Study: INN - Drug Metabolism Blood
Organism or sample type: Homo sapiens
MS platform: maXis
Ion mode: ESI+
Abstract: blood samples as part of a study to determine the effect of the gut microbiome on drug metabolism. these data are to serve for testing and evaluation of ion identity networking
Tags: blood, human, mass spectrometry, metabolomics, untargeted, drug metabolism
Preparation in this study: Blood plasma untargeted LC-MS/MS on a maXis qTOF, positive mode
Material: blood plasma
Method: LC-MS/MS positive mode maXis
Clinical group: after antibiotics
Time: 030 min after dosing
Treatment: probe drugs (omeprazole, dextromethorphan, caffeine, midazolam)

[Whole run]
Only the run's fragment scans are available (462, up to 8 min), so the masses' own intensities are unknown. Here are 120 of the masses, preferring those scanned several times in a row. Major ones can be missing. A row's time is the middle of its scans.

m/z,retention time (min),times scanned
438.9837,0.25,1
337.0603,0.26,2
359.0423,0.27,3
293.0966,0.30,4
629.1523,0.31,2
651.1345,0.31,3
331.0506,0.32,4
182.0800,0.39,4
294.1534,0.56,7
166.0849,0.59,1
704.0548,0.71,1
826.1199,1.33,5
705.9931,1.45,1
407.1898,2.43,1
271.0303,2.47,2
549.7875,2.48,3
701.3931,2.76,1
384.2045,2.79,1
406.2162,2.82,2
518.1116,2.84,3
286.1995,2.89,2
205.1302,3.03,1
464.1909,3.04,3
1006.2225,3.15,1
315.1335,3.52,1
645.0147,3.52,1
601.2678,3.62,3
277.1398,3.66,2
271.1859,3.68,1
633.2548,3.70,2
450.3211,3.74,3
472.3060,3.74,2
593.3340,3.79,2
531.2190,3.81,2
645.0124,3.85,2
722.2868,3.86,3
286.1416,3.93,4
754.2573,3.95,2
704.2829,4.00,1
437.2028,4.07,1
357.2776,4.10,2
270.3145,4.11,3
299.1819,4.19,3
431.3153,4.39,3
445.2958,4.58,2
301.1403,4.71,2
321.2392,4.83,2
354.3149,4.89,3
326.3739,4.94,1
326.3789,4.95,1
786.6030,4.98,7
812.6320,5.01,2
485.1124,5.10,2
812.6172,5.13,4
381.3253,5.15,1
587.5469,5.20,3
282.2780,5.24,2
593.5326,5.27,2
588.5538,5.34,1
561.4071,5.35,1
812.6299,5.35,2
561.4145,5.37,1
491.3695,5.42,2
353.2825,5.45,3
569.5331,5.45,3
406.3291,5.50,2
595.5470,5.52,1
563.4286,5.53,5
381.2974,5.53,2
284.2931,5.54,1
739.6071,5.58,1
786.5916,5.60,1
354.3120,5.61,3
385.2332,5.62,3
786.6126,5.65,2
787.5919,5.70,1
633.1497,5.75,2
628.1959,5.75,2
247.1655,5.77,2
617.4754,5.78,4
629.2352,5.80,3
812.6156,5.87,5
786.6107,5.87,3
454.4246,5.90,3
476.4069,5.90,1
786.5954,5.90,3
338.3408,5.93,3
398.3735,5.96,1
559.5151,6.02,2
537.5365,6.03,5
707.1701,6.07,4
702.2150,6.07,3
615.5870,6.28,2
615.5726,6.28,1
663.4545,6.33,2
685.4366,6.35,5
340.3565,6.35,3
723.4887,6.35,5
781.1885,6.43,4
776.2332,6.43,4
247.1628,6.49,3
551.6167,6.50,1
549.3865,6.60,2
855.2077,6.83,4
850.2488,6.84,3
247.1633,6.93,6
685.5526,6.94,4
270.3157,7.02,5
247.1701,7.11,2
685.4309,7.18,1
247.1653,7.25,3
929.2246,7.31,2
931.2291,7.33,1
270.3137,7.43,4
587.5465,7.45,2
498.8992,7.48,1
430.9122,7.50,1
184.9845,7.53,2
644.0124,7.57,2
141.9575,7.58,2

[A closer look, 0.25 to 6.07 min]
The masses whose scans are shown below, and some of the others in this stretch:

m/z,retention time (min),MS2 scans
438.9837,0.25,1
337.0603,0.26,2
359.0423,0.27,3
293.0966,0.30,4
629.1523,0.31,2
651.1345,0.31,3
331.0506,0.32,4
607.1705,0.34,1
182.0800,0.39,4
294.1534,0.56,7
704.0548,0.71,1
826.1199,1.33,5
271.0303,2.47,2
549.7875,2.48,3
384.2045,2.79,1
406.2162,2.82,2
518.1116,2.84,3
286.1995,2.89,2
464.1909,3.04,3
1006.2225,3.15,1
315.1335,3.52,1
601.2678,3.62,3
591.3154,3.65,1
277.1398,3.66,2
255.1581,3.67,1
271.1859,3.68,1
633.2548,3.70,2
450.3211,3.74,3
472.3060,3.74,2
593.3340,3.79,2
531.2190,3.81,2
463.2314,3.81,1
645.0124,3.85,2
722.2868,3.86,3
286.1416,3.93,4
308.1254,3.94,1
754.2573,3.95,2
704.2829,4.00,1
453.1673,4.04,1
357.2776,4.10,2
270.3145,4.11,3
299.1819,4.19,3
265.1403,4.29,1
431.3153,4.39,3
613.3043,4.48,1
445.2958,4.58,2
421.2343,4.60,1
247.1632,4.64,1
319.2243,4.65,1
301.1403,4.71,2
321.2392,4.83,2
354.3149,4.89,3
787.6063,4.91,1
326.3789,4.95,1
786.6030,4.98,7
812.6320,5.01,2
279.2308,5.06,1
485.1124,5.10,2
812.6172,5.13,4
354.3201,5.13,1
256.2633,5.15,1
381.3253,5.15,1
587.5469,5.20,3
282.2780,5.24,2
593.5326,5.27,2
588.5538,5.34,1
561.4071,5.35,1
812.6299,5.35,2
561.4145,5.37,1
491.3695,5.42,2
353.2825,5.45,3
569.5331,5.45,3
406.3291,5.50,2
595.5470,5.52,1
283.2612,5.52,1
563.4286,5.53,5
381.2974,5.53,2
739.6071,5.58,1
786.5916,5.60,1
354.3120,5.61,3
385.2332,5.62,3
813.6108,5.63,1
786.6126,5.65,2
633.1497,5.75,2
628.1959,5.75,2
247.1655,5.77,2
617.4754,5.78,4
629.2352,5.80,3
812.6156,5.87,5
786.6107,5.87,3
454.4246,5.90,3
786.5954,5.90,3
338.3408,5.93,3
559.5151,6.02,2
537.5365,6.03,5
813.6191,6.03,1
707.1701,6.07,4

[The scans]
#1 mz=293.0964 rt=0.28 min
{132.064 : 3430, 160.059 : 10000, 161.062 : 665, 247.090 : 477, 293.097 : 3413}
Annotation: Neutral formula C10H16N2O8 ([M+H]+); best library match EDTA, SMILES O=C(O)CN(CCN(CC(=O)O)CC(=O)O)CC(=O)O.
Annotated peaks:
- 132.064: C5H10NO3+ loss of C5H7NO5
- 160.059: C6H10NO4+ from *CCN(CC(=O)O)CC(=O)O
- 247.090: C9H15N2O6+ loss of CH2O2
- 293.097: C10H17N2O8+ precursor

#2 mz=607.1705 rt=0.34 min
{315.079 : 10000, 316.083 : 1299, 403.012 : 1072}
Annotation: Elutes with scan 1, and the two masses fit one molecule, C10H16N2O8, as [M+H]+ there and [2M+Na]+ here. [2M+Na]+ of C10H16N2O8, probably EDTA, O=C(O)CN(CCN(CC(=O)O)CC(=O)O)CC(=O)O. (p = 0.88) Likely class: Carboxylic acids and derivatives. This ion alone may not settle the call.

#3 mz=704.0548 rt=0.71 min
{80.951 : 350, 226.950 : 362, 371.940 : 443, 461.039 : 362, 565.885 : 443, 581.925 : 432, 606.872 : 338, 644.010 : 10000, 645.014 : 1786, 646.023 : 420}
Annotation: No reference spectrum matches. Formula candidates: C18H21F3N3O23+ 0.99. Top candidate: [M+H]+ of C18H20F3N3O23.

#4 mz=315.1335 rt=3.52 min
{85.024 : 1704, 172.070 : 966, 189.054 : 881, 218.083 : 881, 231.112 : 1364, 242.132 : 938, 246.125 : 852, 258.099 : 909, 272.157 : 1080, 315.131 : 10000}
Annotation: Best ion formula, uncertain: C17H19N2O4+. A better scan would help confirm this.

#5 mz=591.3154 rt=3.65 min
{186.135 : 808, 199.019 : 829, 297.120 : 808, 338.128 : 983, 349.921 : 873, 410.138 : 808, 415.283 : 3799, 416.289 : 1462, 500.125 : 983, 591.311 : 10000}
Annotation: Best ion formula, uncertain: C30H48NaO10+.

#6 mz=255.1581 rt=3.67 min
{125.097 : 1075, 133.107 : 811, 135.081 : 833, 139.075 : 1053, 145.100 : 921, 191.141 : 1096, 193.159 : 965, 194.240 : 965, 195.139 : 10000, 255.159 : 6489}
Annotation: Best ion formula, uncertain: C12H24NaO4+. A better scan would help confirm this. (p = 0.80).
Annotated peaks:
- 125.097: C8H13O+
- 135.081: C9H11O+
- 139.075: C8H11O2+
- 191.141: C11H20NaO+ loss of CH2O2 + H2O
- 195.139: C12H19O2+
- 255.159: C12H24NaO4+ precursor

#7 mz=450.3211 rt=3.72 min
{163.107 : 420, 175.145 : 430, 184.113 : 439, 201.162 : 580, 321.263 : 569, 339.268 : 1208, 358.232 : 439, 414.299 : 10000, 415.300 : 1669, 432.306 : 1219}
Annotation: [M+H]+ of C26H43NO5. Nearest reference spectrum Glycoursodeoxycholic acid, CC(CCC(=O)NCC(=O)O)C1CCC2C3C(O)CC4CC(O)CCC4(C)C3CCC12C; the fit is partial, so an isomer is as likely. The spectrum does not separate it from Glycohyodeoxycholic acid (CC(CCC(=O)NCC(=O)O)C1CCC2C3CC(O)C4CC(O)CCC4(C)C3CCC12C).
Annotated peaks:
- 201.162: C15H21+
- 321.263: C17H37O5+ loss of C9H7N
- 339.268: C24H35O+
- 414.299: C26H40NO3+ loss of 2 H2O
- 432.306: C26H42NO4+ loss of H2O

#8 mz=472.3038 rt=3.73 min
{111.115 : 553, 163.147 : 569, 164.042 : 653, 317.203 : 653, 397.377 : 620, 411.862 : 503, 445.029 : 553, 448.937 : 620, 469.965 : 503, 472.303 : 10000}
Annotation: Elutes with scan 7, and together they fit one molecule, C26H43NO5, as [M+H]+ there and [M+Na]+ here. The ion is then C26H43NNaO5+.

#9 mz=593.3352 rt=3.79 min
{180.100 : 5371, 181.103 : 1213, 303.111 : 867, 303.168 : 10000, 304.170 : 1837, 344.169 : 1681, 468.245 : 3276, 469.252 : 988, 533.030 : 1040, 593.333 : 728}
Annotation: Likely formula C33H44N4O6 ([M+H]+, ion C33H45N4O6+). (p = 0.89).
Possible structures for C33H44N4O6 [M+H]+ (probability):
- Urobilinogen, CCC1=C(C)C(Cc2[nH]c(Cc3[nH]c(CC4NC(=O)C(C)=C4CC)c(C)c3CCC(=O)O)c(CCC(=O)O)c2C)NC1=O 0.47
- CCC1=C(C)C(Cc2[nH]c(Cc3[nH]c(CC4NC(=O)C(CC)=C4C)c(C)c3CCC(=O)O)c(CCC(=O)O)c2C)NC1=O 0.04
- other 0.49
Annotated peaks:
- 468.245: C26H34N3O5+ loss of C7H11NO
- 593.333: C33H45N4O6+ precursor

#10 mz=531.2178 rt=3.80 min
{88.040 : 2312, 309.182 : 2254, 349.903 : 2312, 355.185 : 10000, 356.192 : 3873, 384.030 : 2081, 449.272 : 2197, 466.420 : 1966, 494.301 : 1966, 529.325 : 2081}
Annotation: Best ion formula, uncertain: C26H36NaO10+. A better scan would help confirm this.

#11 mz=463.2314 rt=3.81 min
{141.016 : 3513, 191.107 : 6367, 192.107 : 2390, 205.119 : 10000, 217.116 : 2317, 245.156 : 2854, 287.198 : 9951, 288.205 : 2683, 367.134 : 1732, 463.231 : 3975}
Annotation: Best ion formula, uncertain: C25H35O8+. A better scan would help confirm this. (p = 0.77).
Annotated peaks:
- 191.107: C12H15O2+
- 245.156: C16H21O2+
- 287.198: C19H27O2+ loss of C6H8O6
- 463.231: C25H35O8+ precursor

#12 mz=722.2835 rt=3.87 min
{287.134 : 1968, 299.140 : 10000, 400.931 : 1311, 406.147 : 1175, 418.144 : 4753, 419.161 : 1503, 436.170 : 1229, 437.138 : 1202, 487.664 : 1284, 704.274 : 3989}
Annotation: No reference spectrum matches. Formula candidates: C39H47FNO7P2+ 0.72; C31H48NO18+ 0.27. Top candidate: [M+H]+ of C39H46FNO7P2. Neutral losses: H2O to 704.274.

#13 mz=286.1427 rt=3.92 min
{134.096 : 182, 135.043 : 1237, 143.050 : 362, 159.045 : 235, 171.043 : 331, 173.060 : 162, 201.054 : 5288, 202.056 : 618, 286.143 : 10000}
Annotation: [M+H]+, C17H19NO3, O=C(C=CC=Cc1ccc2c(c1)OCO2)N1CCCCC1, Piperine [level 2].
Annotated peaks:
- 135.043: C8H7O2+ loss of C9H13NO
- 143.050: C10H7O+ loss of C7H13NO2
- 159.045: C10H7O2+ loss of C7H13NO
- 171.043: C11H7O2+ loss of C6H13NO
- 173.060: C11H9O2+ from *C=CC=Cc1ccc2c(c1)OCO2
- 201.054: C12H9O3+ from *C(=O)C=CC=Cc1ccc2c(c1)OCO2
- 286.143: C17H20NO3+ precursor

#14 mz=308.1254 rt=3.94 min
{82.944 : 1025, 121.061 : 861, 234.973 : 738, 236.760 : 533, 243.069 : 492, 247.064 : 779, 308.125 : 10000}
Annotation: Comes out with scan 13, and the two masses fit one molecule, C17H19NO3, as [M+H]+ there and [M+Na]+ here. The ion is then C17H19NNaO3+.

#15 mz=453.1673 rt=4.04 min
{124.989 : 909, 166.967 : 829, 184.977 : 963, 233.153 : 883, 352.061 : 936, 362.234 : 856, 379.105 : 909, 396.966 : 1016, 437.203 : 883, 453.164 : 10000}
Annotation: Best ion formula, uncertain: C24H30KO6+. This ion alone may not settle the call.

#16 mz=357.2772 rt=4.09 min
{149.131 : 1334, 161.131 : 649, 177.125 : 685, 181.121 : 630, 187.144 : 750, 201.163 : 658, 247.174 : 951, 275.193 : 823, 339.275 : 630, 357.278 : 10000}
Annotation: Ion formula C24H37O2+; adduct and structure open. A better scan would help confirm this.

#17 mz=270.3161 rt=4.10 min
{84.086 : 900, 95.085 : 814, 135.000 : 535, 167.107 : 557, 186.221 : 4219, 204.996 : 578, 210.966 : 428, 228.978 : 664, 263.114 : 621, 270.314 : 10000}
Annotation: Best ion formula, uncertain: C18H40N+.

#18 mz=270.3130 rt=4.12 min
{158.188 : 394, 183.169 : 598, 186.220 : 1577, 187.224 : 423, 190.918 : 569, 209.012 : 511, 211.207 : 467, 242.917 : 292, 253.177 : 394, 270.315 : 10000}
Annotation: Best ion formula, uncertain: C18H40N+. A better scan would help confirm this.

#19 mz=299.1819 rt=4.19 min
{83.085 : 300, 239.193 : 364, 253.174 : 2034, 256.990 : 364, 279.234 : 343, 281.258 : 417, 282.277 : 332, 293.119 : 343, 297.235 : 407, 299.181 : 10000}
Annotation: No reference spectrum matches. Formula: undetermined. Neutral losses: CH2O2 to 253.174. Low-mass fragments fit 83.085 C6H11+.

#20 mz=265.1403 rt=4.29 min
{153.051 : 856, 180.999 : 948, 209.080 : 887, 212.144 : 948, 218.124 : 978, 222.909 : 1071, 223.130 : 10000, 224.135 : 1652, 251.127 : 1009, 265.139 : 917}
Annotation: Best ion formula, uncertain: C15H21O4+. A better scan would help confirm this. Much of the strong signal is not assigned to this ion.

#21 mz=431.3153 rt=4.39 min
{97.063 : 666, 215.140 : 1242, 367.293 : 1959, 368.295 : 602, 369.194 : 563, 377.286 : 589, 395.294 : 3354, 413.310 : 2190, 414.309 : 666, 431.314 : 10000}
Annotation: Ion formula C27H43O4+; adduct and structure open.

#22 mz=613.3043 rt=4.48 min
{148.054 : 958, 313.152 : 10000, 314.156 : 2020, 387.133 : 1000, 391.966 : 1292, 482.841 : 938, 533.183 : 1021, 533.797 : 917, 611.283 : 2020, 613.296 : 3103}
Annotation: Tentatively C=CC1=C(C)C(=Cc2[nH]c(Cc3[nH]c(C=C4NC(=O)C(C)=C4C=C)c(C)c3CCC(=O)OC)c(CCC(=O)OC)c2C)NC1=O (C35H40N4O6, [M+H]+). (p = 0.68) Likely class: Tetrapyrroles and derivatives.

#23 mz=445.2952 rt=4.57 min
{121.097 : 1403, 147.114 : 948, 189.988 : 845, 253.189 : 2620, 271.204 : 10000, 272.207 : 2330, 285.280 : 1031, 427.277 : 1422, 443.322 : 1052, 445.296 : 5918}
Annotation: Best ion formula, uncertain: C27H41O5+. (p = 0.57).
Annotated peaks:
- 271.204: C19H27O+ loss of C8H14O4
- 445.296: C27H41O5+ precursor

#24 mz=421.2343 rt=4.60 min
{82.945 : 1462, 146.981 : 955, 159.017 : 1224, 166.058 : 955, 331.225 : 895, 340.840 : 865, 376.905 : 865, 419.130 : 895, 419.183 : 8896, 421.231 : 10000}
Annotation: Ion formula C18H39NaO7P+; adduct and structure open. A better scan would help confirm this.

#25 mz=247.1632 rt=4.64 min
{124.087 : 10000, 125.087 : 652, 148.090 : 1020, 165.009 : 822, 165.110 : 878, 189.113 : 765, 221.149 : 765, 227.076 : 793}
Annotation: Best ion formula, uncertain: C12H19N6+. (p = 0.74).
Annotated peaks:
- 124.087: C6H10N3+ loss of C6H9N3
- 189.113: C10H13N4+ loss of C2H6N2
- 221.149: C10H17N6+ loss of C2H2

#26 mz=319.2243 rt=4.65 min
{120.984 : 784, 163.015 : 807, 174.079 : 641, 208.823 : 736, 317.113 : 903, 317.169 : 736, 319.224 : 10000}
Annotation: Best ion formula, uncertain: C20H31O3+. A better scan would help confirm this.

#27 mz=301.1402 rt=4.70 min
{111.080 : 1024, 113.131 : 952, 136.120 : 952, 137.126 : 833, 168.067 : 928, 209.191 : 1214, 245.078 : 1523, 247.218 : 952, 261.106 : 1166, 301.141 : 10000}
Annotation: Best ion formula, uncertain: C16H22NaO4+. A better scan would help confirm this.

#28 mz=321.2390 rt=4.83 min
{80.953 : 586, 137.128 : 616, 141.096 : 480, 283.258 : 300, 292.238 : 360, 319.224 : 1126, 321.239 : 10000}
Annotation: Ion formula C20H33O3+; adduct and structure open. A better scan would help confirm this.

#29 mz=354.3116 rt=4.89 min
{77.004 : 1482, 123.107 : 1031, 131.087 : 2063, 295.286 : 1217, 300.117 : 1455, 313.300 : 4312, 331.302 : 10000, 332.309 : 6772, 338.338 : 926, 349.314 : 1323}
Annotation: Best ion formula, uncertain: C23H41NNa+. This ion alone may not settle the call. Much of the strong signal is not assigned to this ion.

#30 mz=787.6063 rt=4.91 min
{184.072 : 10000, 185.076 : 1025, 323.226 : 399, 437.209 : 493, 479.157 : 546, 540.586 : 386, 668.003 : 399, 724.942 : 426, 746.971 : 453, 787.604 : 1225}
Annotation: Best ion formula, uncertain: C43H84N2O8P+. A better scan would help confirm this. (p = 0.66).
Annotated peaks:
- 184.072: C5H15NO4P+
- 437.209: C18H34N2O8P+
- 787.604: C43H84N2O8P+ precursor

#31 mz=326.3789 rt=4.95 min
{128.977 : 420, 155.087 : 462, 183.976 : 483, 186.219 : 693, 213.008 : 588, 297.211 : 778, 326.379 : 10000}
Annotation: Best ion formula, uncertain: C22H48N+.

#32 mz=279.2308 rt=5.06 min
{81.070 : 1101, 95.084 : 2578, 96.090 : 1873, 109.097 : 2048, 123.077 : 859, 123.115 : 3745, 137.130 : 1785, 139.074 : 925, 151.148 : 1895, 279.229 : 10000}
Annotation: Best ion formula, uncertain: C18H31O2+.

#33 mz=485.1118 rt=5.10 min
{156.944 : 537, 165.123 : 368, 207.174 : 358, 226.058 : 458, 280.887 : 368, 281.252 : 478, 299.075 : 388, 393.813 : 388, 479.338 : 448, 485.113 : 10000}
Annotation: Best ion formula, uncertain: C23H21F3N2NaO3S+. This ion alone may not settle the call.

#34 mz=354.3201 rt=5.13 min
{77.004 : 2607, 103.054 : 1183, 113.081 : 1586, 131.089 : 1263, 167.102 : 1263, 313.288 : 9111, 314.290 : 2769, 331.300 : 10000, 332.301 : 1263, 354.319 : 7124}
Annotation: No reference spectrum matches. Formula: undetermined. Low-mass fragments fit 113.081 C4H9N4+.

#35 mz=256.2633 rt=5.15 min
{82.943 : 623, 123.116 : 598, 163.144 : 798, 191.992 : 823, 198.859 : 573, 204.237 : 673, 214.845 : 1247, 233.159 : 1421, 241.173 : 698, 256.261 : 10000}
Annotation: Best ion formula, uncertain: C16H34NO+. A better scan would help confirm this.

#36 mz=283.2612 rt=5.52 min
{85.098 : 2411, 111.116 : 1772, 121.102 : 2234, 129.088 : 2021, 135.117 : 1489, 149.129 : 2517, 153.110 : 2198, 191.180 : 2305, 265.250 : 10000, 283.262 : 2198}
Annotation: Best ion formula, uncertain: C18H35O2+.

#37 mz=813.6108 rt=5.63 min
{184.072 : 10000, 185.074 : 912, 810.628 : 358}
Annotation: Likely formula C45H82NO8P ([M+NH4]+, ion C45H86N2O8P+). A better scan would help confirm this. (p = 0.75).
Annotated peaks:
- 184.072: C5H15NO4P+

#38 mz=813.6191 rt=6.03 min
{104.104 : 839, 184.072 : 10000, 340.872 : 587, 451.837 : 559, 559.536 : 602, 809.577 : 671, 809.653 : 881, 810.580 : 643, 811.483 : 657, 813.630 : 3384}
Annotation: Best ion formula, uncertain: C45H86N2O8P+. A better scan would help confirm this. (p = 0.74).
Annotated peaks:
- 184.072: C5H15NO4P+

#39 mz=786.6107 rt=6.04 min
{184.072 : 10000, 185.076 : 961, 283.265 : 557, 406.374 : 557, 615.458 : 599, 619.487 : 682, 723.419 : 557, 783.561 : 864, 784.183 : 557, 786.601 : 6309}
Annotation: Ion formula C44H85NO8P+; adduct and structure open. (p = 0.92). Likely class: Glycerophospholipids. A better scan would help confirm this.
Annotated peaks:
- 184.072: C5H15NO4P+
- 283.265: C18H35O2+
- 786.601: C44H85NO8P+ precursor

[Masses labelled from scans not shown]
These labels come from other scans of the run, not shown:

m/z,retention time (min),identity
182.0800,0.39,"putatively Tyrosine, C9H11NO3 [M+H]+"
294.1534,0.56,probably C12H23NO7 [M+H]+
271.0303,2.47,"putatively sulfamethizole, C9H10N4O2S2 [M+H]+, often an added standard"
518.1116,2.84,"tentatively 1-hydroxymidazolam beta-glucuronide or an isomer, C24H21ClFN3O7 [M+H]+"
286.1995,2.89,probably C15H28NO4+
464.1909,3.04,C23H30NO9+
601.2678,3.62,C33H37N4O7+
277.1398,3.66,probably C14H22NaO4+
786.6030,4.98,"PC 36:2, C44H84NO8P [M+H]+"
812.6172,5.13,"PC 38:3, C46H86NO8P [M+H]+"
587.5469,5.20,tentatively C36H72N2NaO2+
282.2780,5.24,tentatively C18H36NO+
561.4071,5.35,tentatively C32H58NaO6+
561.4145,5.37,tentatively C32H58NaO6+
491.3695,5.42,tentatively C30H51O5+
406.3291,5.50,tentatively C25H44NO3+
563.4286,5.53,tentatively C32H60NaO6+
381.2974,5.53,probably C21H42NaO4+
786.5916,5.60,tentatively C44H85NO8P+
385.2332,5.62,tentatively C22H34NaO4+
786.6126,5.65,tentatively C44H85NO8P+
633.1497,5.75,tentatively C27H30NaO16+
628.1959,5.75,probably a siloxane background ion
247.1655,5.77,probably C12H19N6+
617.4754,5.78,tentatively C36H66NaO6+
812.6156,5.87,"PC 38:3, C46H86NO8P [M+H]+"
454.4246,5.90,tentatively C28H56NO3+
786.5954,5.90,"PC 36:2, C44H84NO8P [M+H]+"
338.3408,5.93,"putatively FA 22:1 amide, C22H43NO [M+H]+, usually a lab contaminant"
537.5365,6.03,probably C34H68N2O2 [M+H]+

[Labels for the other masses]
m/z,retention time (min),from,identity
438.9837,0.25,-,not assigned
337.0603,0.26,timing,"probably [M+2Na-H]+ of the molecule that gives 293.0966 (putatively EDTA), usually a lab contaminant"
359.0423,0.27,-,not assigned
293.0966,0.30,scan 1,"putatively EDTA, C10H16N2O8 [M+H]+, usually a lab contaminant"
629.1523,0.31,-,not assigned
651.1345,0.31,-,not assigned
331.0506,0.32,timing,"probably [M+K]+ of the molecule that gives 293.0966 (putatively EDTA), usually a lab contaminant"
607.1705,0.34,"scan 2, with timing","probably [2M+Na]+ of the molecule that gives 293.0966 (putatively EDTA), usually a lab contaminant"
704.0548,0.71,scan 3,not assigned
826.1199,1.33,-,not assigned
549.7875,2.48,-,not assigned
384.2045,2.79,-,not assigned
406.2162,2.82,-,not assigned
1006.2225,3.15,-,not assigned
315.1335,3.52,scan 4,tentatively C17H19N2O4+
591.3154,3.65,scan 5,tentatively C30H48NaO10+
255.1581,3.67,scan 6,tentatively C12H24NaO4+
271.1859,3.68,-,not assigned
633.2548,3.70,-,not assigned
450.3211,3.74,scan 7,"tentatively Glycoursodeoxycholic acid or an isomer, C26H43NO5 [M+H]+"
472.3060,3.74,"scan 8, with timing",probably [M+Na]+ of the molecule that gives 450.3211 (tentatively Glycoursodeoxycholic acid or an isomer)
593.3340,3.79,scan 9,probably C33H44N4O6 [M+H]+
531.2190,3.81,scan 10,tentatively C26H36NaO10+
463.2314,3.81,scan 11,tentatively C25H35O8+
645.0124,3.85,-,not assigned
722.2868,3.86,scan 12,not assigned
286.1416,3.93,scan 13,"putatively Piperine, C17H19NO3 [M+H]+"
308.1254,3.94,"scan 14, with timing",probably [M+Na]+ of the molecule that gives 286.1416 (putatively Piperine)
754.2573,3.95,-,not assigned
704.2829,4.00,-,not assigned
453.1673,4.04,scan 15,tentatively C24H30KO6+
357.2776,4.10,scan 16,probably C24H37O2+
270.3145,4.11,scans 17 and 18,tentatively C18H40N+
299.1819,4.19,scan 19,not assigned
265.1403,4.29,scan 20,tentatively C15H21O4+ (the spectrum may be mixed)
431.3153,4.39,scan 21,probably C27H43O4+
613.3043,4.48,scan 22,"tentatively C=CC1=C(C)C(=Cc2[nH]c(Cc3[nH]c(C=C4NC(=O)C(C)=C4C=C)c(C)c3CCC(=O)OC)c(CCC(=O)OC)c2C)NC1=O, C35H40N4O6 [M+H]+"
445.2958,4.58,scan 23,tentatively C27H41O5+
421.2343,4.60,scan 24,probably C18H39NaO7P+
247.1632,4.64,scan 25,tentatively C12H19N6+
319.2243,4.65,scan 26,tentatively C20H31O3+
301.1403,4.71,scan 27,tentatively C16H22NaO4+
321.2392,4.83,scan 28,probably C20H33O3+
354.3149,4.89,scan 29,tentatively C23H41NNa+ (the spectrum may be mixed)
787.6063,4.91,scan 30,tentatively C43H84N2O8P+
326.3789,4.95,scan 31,tentatively C22H48N+
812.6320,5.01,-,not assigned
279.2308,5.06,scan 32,tentatively C18H31O2+
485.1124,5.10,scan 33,tentatively C23H21F3N2NaO3S+
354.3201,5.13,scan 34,not assigned
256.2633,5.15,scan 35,tentatively C16H34NO+
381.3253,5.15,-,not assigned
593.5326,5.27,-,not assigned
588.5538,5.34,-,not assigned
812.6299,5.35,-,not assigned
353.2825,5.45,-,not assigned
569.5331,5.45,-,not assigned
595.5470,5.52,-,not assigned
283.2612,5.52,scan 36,tentatively C18H35O2+
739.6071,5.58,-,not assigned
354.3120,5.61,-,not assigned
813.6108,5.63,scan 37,probably C45H82NO8P [M+NH4]+
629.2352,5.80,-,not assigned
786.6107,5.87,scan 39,probably C44H85NO8P+
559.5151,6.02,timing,probably [M+Na]+ of the molecule that gives 537.5365 (C34H68N2O2)
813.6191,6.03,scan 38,tentatively C45H86N2O8P+
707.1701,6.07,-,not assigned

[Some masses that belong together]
- At 0.30 min, 4 masses probably come from one molecule, putatively EDTA (C10H16N2O8), usually a lab contaminant: 293.0966 [M+H]+, 331.0506 [M+K]+, 337.0603 [M+2Na-H]+ and 607.1705 [2M+Na]+.
- At 3.74 min, 2 masses probably come from one molecule, tentatively Glycoursodeoxycholic acid or an isomer (C26H43NO5): 450.3211 [M+H]+ and 472.3060 [M+Na]+.
- At 3.93 min, 2 masses probably come from one molecule, putatively Piperine (C17H19NO3): 286.1416 [M+H]+ and 308.1254 [M+Na]+.
- At 6.03 min, 2 masses probably come from one molecule, C34H68N2O2: 537.5365 [M+H]+ and 559.5151 [M+Na]+.